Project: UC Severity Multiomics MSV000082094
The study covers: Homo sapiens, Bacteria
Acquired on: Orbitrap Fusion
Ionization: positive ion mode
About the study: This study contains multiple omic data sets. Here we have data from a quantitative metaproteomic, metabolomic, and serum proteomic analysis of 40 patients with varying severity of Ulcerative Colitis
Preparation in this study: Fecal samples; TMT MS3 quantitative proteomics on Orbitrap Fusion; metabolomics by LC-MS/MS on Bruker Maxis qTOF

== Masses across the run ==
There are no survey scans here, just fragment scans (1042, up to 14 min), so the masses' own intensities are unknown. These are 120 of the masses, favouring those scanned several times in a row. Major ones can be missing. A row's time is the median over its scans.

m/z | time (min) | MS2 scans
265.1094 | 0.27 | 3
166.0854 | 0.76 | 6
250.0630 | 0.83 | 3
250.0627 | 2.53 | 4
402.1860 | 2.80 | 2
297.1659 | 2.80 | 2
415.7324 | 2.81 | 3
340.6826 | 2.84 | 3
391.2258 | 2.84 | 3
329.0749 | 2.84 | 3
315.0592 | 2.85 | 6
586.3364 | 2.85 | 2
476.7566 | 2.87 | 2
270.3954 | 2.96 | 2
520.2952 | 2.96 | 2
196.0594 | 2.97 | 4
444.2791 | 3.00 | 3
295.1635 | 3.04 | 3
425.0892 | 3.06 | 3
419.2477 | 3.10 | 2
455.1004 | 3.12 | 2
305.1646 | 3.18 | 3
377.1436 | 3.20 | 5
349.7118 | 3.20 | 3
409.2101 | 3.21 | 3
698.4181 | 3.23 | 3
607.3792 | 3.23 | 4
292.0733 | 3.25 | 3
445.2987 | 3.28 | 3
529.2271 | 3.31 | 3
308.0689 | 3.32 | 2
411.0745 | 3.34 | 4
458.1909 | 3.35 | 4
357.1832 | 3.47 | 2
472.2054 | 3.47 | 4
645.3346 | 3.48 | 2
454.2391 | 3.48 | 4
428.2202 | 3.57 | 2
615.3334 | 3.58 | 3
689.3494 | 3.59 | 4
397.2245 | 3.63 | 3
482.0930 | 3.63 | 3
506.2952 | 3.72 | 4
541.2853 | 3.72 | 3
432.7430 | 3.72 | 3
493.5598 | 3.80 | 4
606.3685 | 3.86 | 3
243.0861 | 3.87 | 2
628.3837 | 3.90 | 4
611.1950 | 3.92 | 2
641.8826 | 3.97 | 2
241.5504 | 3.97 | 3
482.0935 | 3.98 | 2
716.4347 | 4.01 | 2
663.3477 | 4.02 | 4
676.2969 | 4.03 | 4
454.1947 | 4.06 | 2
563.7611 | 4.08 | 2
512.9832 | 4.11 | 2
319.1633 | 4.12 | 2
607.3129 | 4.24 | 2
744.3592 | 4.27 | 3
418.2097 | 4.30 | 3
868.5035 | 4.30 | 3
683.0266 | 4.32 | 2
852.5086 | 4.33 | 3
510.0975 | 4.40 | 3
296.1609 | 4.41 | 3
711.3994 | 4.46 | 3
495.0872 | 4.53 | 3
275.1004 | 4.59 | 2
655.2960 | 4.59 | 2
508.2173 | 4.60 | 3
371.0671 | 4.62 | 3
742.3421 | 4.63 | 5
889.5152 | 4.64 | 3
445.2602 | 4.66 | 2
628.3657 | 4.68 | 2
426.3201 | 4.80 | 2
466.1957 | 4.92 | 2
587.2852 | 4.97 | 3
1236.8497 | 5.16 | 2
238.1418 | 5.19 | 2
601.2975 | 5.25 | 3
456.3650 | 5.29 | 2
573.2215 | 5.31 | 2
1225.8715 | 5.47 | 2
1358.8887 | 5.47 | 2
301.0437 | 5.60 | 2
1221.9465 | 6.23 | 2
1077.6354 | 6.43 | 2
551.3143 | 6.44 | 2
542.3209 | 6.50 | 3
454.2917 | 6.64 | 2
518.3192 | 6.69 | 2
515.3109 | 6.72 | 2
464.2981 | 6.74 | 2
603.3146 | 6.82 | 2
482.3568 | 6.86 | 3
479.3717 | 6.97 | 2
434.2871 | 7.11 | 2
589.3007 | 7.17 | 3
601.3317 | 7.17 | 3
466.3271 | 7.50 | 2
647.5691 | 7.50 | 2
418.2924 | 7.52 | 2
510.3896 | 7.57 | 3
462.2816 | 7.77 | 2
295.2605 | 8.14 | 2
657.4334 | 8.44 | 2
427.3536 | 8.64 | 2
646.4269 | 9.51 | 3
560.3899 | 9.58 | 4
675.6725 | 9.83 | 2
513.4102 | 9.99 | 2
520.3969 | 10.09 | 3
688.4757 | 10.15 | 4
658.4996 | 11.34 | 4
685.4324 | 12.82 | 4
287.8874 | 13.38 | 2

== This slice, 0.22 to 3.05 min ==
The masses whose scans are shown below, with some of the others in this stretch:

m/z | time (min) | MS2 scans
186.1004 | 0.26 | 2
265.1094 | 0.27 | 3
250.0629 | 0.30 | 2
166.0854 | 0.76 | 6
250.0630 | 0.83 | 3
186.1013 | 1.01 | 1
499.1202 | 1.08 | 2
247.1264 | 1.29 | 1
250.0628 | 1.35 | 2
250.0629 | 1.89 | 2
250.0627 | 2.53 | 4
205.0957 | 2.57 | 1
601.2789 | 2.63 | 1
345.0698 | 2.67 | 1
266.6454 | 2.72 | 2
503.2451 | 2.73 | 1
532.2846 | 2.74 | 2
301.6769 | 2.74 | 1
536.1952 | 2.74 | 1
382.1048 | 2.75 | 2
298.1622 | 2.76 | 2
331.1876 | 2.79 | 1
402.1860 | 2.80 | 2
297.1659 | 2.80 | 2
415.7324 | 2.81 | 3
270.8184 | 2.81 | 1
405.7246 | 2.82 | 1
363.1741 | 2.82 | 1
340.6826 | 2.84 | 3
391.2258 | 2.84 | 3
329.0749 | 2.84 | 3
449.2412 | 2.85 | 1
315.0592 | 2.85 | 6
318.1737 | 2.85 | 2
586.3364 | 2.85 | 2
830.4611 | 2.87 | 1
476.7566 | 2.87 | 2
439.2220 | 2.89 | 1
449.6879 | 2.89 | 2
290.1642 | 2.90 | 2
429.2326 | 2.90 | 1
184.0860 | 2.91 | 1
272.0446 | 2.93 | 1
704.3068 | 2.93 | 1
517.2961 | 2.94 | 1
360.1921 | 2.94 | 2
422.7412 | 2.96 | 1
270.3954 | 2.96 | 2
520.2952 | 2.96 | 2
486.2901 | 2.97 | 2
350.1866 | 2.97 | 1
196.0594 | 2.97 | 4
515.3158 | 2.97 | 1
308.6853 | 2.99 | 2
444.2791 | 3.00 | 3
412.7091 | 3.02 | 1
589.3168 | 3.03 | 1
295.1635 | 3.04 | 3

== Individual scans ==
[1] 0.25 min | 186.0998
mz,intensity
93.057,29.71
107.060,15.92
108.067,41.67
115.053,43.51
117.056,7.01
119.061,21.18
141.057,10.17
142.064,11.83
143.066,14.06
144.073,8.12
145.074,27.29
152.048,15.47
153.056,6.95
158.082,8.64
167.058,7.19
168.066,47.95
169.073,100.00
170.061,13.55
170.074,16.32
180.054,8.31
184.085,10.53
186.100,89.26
Precursor loses NH3 to 169.073. Tentative formulas, best first: C9H13N3Na+, score 0.28.

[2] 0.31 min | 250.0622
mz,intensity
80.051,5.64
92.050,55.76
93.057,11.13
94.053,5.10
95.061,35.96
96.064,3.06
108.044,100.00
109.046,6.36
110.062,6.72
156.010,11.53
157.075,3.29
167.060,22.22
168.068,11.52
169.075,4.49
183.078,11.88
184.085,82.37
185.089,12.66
Neutral formula C11H11N3O2S ([M+H]+); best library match Sulfapyridine, SMILES Nc1ccc(S(=O)(=O)Nc2ccccn2)cc1. Compound class: Benzenoids > Benzene and substituted derivatives.
Annotated peaks:
80.051 C5H6N+ (*c1ccccn1)
92.050 C6H6N+ (*c1ccc(N)cc1)
93.057 C6H7N+•
95.061 C5H7N2+ (*Nc1ccccn1)
108.044 C6H6NO+ loss of C5H6N2OS
157.075 C10H9N2+ loss of CH3NO2S
167.060 C11H7N2+
168.068 C11H8N2+•
183.078 C11H9N3+•
184.085 C11H10N3+ loss of H2O2S

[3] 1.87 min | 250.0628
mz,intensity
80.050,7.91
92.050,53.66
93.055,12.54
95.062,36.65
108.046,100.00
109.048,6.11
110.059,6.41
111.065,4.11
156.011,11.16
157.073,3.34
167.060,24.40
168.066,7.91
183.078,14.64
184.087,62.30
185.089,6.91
Fragments with one fitting formula: 92.050 C6H6N+, 80.050 C5H6N+.

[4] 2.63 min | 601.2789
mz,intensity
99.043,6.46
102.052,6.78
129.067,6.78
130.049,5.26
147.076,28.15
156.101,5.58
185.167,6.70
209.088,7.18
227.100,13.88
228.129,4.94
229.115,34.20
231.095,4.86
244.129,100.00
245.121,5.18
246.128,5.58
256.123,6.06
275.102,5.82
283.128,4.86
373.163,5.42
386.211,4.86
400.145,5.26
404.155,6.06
Fragments with one fitting formula: 147.076 C5H11N2O3+, 130.049 C5H8NO3+.

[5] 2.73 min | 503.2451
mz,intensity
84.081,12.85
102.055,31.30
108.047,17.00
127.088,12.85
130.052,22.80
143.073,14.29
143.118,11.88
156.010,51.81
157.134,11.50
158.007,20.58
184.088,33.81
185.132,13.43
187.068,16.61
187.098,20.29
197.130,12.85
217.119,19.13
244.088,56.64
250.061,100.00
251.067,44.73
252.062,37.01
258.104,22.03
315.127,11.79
Fragments with one fitting formula: 157.134 C8H17N2O+, 102.055 C4H8NO2+, 84.081 C5H10N+.

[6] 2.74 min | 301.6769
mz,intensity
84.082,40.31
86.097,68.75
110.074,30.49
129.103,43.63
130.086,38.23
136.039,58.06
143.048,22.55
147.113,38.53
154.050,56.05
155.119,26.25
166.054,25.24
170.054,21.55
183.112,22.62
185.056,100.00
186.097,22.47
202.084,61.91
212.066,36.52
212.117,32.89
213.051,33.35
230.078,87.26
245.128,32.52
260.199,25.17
Fragments with one fitting formula: 86.097 C5H12N+.

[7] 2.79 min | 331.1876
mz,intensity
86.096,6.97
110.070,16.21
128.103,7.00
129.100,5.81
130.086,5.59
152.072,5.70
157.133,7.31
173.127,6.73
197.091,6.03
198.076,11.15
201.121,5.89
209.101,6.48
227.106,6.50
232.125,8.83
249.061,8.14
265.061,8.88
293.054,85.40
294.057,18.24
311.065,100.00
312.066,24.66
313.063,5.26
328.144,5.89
Tentative composition C18H28NaO4+. The call may need more than this one scan. Much of the strong signal is not assigned to this ion.

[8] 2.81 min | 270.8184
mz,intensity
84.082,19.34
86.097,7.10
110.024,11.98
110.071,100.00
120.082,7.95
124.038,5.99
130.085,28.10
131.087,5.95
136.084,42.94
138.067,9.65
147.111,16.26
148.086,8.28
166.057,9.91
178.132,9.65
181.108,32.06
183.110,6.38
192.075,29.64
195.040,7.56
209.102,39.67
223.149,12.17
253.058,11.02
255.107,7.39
Unassigned.

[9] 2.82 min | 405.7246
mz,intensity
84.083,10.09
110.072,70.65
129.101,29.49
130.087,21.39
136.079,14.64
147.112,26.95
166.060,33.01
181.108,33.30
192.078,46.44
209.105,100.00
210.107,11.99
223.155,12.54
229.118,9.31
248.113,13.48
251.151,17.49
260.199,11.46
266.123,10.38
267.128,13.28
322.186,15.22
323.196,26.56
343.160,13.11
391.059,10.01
Fragments with one fitting formula: 147.112 C6H15N2O2+, 130.087 C6H12NO2+.

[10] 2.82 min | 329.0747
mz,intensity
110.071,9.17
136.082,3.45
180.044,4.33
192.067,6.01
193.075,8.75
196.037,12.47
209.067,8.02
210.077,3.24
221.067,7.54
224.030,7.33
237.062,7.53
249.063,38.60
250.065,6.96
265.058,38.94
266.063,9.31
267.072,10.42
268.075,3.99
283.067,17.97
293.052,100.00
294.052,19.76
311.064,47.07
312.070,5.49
C16H13N2O6+; most likely C16H12N2O6 as [M+H]+. No structure assigned.

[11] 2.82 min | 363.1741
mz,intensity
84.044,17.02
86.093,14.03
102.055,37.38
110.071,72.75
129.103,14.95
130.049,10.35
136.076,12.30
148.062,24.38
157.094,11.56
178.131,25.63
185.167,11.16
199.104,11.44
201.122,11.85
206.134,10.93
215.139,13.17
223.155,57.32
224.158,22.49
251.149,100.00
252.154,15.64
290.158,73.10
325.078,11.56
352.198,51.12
Precursor loses C6H10O5 to 201.122. Fragments with one fitting formula: 130.049 C5H8NO3+, 102.055 C4H8NO2+, 84.044 C4H6NO+.

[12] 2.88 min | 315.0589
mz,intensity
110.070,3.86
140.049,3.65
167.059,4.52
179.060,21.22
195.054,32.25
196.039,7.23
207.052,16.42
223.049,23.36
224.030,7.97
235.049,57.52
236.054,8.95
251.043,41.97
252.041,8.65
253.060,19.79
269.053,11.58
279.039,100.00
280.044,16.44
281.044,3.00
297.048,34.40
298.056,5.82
C15H11N2O6+; most likely C15H10N2O6 as [M+H]+. No structure assigned. Estimated probability 0.96.
Annotated peaks:
167.059 C11H7N2+ loss of C4H4O6
179.060 C12H7N2+ loss of C3H4O6
195.054 C12H7N2O+ loss of C3H4O5
223.049 C13H7N2O2+ loss of C2H4O4
253.060 C14H9N2O3+ loss of CH2O3
269.053 C14H9N2O4+ loss of CH2O2
297.048 C15H9N2O5+ loss of H2O

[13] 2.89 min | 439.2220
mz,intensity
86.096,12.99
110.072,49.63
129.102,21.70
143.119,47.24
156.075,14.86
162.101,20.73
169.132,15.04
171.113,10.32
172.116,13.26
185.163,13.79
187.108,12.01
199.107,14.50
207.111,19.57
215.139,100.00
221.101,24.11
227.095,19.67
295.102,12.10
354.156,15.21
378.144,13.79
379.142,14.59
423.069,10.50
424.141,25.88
Fragments with one fitting formula: 143.119 C7H15N2O+, 86.096 C5H12N+.

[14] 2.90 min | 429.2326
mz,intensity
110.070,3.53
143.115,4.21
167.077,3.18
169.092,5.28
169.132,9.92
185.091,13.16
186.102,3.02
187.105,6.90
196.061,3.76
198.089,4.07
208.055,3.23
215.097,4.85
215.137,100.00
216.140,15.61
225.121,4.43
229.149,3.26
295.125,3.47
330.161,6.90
C19H33N4O7+; most likely C19H32N4O7 as [M+H]+. No structure assigned. Estimated probability 0.92.
Structure candidates for C19H32N4O7 [M+H]+, most likely first:
0.14 CC(C)C(N)C(=O)NC(CC(=O)O)C(=O)N1CCCC1C(=O)NC(C(=O)O)C(C)C (in silico)
0.03 CC(C)C(NC(=O)C1CCCN1C(=O)C(NC(=O)C(N)CC(=O)O)C(C)C)C(=O)O (in silico)
0.83 not listed
Annotated peaks:
169.132 C9H17N2O+
185.091 C8H13N2O3+
215.097 C4H15N4O6+
215.137 C10H19N2O3+
225.121 C11H17N2O3+

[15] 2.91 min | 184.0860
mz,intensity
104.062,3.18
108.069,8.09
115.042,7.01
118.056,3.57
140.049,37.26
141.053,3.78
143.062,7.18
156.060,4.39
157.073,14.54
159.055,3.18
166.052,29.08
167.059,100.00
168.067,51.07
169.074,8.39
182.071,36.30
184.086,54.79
Ion formula C11H10N3+; adduct and structure open. Estimated probability 1.00.
Annotated peaks:
140.049 C10H6N+ loss of CH4N2
166.052 C11H6N2+•
167.059 C11H7N2+ loss of NH3
168.067 C11H8N2+•
184.086 C11H10N3+ precursor

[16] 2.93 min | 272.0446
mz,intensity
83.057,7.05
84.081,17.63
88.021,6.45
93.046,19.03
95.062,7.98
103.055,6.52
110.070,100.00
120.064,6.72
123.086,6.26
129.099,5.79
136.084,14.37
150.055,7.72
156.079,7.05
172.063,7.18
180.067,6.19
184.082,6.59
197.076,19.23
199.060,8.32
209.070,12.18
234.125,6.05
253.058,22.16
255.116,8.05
Likely Sulfapyridine, Nc1ccc(S(=O)(=O)Nc2ccccn2)cc1 (C11H11N3O2S, [M+Na]+). Another ion of the same compound would help confirm this. Estimated probability 0.81.
Annotated peaks:
88.021 C3H6NS+ loss of C8H5N2NaO2
93.046 C5H5N2+ (*Nc1ccccn1)
103.055 C8H7+ loss of C3H4N3NaO2S
110.070 C5H8N3+ loss of C6H3NaO2S
150.055 C8H8NO2+ loss of C3H3N2NaS
156.079 C9H11NNa+ loss of C2N2O2S

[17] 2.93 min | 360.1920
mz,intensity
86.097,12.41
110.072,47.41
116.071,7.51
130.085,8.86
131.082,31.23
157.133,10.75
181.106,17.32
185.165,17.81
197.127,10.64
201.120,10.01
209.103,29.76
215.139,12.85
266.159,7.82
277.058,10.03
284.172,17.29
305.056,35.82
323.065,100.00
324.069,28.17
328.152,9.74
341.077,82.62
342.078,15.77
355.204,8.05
Fragments with one fitting formula: 116.071 C5H10NO2+, 86.097 C5H12N+.

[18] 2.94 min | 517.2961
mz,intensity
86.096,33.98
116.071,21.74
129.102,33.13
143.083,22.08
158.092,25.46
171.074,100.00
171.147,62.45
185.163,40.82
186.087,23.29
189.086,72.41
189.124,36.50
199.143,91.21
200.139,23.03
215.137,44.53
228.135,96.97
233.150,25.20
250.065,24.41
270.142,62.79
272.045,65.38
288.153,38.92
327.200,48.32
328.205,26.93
Fragments with one fitting formula: 116.071 C5H10NO2+, 86.096 C5H12N+.

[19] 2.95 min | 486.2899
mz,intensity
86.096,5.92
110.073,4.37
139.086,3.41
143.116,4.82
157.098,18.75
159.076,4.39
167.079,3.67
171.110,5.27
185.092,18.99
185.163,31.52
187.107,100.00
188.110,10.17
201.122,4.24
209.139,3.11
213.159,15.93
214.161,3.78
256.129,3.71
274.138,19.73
C22H40N5O7+; most likely C22H39N5O7 as [M+H]+. No structure assigned. Estimated probability 0.97. Likely class: Polypeptides.
Annotated peaks:
86.096 C5H12N+
157.098 C7H13N2O2+
159.076 C6H11N2O3+
185.092 C8H13N2O3+
187.107 C8H15N2O3+
201.122 C9H17N2O3+
213.159 C11H21N2O2+
274.138 C11H20N3O5+

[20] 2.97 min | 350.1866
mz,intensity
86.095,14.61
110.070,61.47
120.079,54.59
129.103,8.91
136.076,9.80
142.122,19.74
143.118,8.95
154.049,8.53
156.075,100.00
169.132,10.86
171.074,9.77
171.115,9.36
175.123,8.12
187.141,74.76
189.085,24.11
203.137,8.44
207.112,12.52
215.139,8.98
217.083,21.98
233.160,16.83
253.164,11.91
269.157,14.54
Fragments with one fitting formula: 143.118 C7H15N2O+, 129.103 C6H13N2O+, 86.095 C5H12N+.

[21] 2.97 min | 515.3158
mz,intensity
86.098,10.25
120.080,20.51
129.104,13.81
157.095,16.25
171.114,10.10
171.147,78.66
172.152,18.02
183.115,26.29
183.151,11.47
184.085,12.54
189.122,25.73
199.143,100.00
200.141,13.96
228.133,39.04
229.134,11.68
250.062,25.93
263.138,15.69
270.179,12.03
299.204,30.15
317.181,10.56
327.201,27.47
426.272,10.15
C23H43N6O7+; most likely C23H42N6O7 as [M+H]+. No structure assigned. Estimated probability 0.90.
Structure candidates for C23H42N6O7 [M+H]+, most likely first:
0.17 CC(NC(=O)C(NC(=O)CNC(=O)C(C)NC(=O)C(NC(=O)C(N)C(C)C)C(C)C)C(C)C)C(=O)O (in silico)
0.83 not listed
Annotated peaks:
120.080 C8H10N+
184.085 C11H10N3+
189.122 C8H17N2O3+
199.143 C10H19N2O2+
200.141 C14H18N+
228.133 C10H18N3O3+
263.138 C14H19N2O3+
299.204 C9H27N6O5+
317.181 C13H25N4O5+ loss of C10H18N2O2
327.201 C15H27N4O4+ loss of C8H16N2O3
426.272 C20H36N5O5+ loss of C3H7NO2

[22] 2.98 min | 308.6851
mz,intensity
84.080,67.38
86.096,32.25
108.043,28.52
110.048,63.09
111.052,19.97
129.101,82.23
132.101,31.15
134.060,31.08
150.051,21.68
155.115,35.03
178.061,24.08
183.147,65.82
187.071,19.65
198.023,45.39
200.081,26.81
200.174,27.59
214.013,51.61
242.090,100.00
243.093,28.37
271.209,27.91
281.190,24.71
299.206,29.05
Fragments with one fitting formula: 86.096 C5H12N+, 84.080 C5H10N+.

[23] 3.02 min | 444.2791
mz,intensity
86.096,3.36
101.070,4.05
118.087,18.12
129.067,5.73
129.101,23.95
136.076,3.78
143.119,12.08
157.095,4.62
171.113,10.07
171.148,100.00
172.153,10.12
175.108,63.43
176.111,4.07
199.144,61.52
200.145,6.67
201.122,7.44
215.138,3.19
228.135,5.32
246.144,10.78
C20H38N5O6+; most likely C20H37N5O6 as [M+H]+. No structure assigned. Estimated probability 0.90.
Structure candidates for C20H37N5O6 [M+H]+, most likely first:
0.19 CC(NC(=O)C(NC(=O)C(N)C(C)C)C(C)C)C(=O)NCC(=O)NC(C(=O)O)C(C)C (in silico)
0.81 not listed
Annotated peaks:
101.070 C4H9N2O+
118.087 C5H12NO2+
129.067 C5H9N2O2+
129.101 C6H13N2O+
171.113 C8H15N2O2+
171.148 C9H19N2O+
175.108 C7H15N2O3+
199.144 C10H19N2O2+
201.122 C9H17N2O3+
246.144 C10H20N3O4+ loss of C10H18N2O2

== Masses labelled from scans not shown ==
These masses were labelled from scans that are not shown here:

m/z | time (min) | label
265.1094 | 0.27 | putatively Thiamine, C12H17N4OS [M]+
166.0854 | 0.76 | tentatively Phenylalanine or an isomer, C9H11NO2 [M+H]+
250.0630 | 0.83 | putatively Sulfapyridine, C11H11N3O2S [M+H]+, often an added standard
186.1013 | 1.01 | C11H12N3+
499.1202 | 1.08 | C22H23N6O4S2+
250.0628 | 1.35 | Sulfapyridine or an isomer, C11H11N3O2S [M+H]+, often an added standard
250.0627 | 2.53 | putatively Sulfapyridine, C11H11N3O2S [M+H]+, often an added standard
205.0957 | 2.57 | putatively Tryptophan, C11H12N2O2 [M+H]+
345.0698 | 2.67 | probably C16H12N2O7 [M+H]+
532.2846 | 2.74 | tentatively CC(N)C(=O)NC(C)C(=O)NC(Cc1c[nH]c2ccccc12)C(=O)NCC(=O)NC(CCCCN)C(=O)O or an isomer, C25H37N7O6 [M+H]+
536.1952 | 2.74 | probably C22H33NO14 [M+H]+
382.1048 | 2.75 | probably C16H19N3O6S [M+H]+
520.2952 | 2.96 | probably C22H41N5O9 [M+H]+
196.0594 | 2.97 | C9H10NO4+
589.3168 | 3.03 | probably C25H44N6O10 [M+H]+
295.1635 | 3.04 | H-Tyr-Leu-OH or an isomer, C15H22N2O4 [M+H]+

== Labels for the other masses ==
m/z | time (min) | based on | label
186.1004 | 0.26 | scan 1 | unassigned
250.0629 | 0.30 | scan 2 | putatively Sulfapyridine, C11H11N3O2S [M+H]+, often an added standard
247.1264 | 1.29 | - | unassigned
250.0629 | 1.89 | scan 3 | unassigned
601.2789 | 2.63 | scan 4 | unassigned
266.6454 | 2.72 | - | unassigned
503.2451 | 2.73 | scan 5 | unassigned
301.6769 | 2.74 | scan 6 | unassigned
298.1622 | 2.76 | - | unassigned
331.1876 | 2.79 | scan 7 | tentatively C18H28NaO4+ (the spectrum may be mixed)
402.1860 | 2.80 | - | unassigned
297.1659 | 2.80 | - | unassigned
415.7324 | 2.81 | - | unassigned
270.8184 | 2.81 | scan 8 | unassigned
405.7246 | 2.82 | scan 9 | unassigned
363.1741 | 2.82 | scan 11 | unassigned
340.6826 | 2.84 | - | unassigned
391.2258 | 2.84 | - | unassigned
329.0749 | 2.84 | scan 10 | probably C16H12N2O6 [M+H]+
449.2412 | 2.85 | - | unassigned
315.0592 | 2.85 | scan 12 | probably C15H10N2O6 [M+H]+
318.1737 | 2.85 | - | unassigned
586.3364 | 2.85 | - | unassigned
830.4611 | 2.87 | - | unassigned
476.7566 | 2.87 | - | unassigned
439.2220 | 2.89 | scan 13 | unassigned
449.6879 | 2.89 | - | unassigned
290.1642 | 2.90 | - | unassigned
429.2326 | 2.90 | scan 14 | probably C19H32N4O7 [M+H]+
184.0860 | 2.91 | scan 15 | C11H10N3+
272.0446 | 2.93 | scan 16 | likely Sulfapyridine, C11H11N3O2S [M+Na]+, often an added standard
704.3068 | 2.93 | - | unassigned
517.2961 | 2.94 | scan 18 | unassigned
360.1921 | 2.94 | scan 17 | unassigned
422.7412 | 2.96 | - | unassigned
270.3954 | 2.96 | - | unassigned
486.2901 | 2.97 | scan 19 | probably C22H39N5O7 [M+H]+
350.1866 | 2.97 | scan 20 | unassigned
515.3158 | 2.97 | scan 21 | probably C23H42N6O7 [M+H]+
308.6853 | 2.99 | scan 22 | unassigned
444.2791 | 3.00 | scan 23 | probably C20H37N5O6 [M+H]+
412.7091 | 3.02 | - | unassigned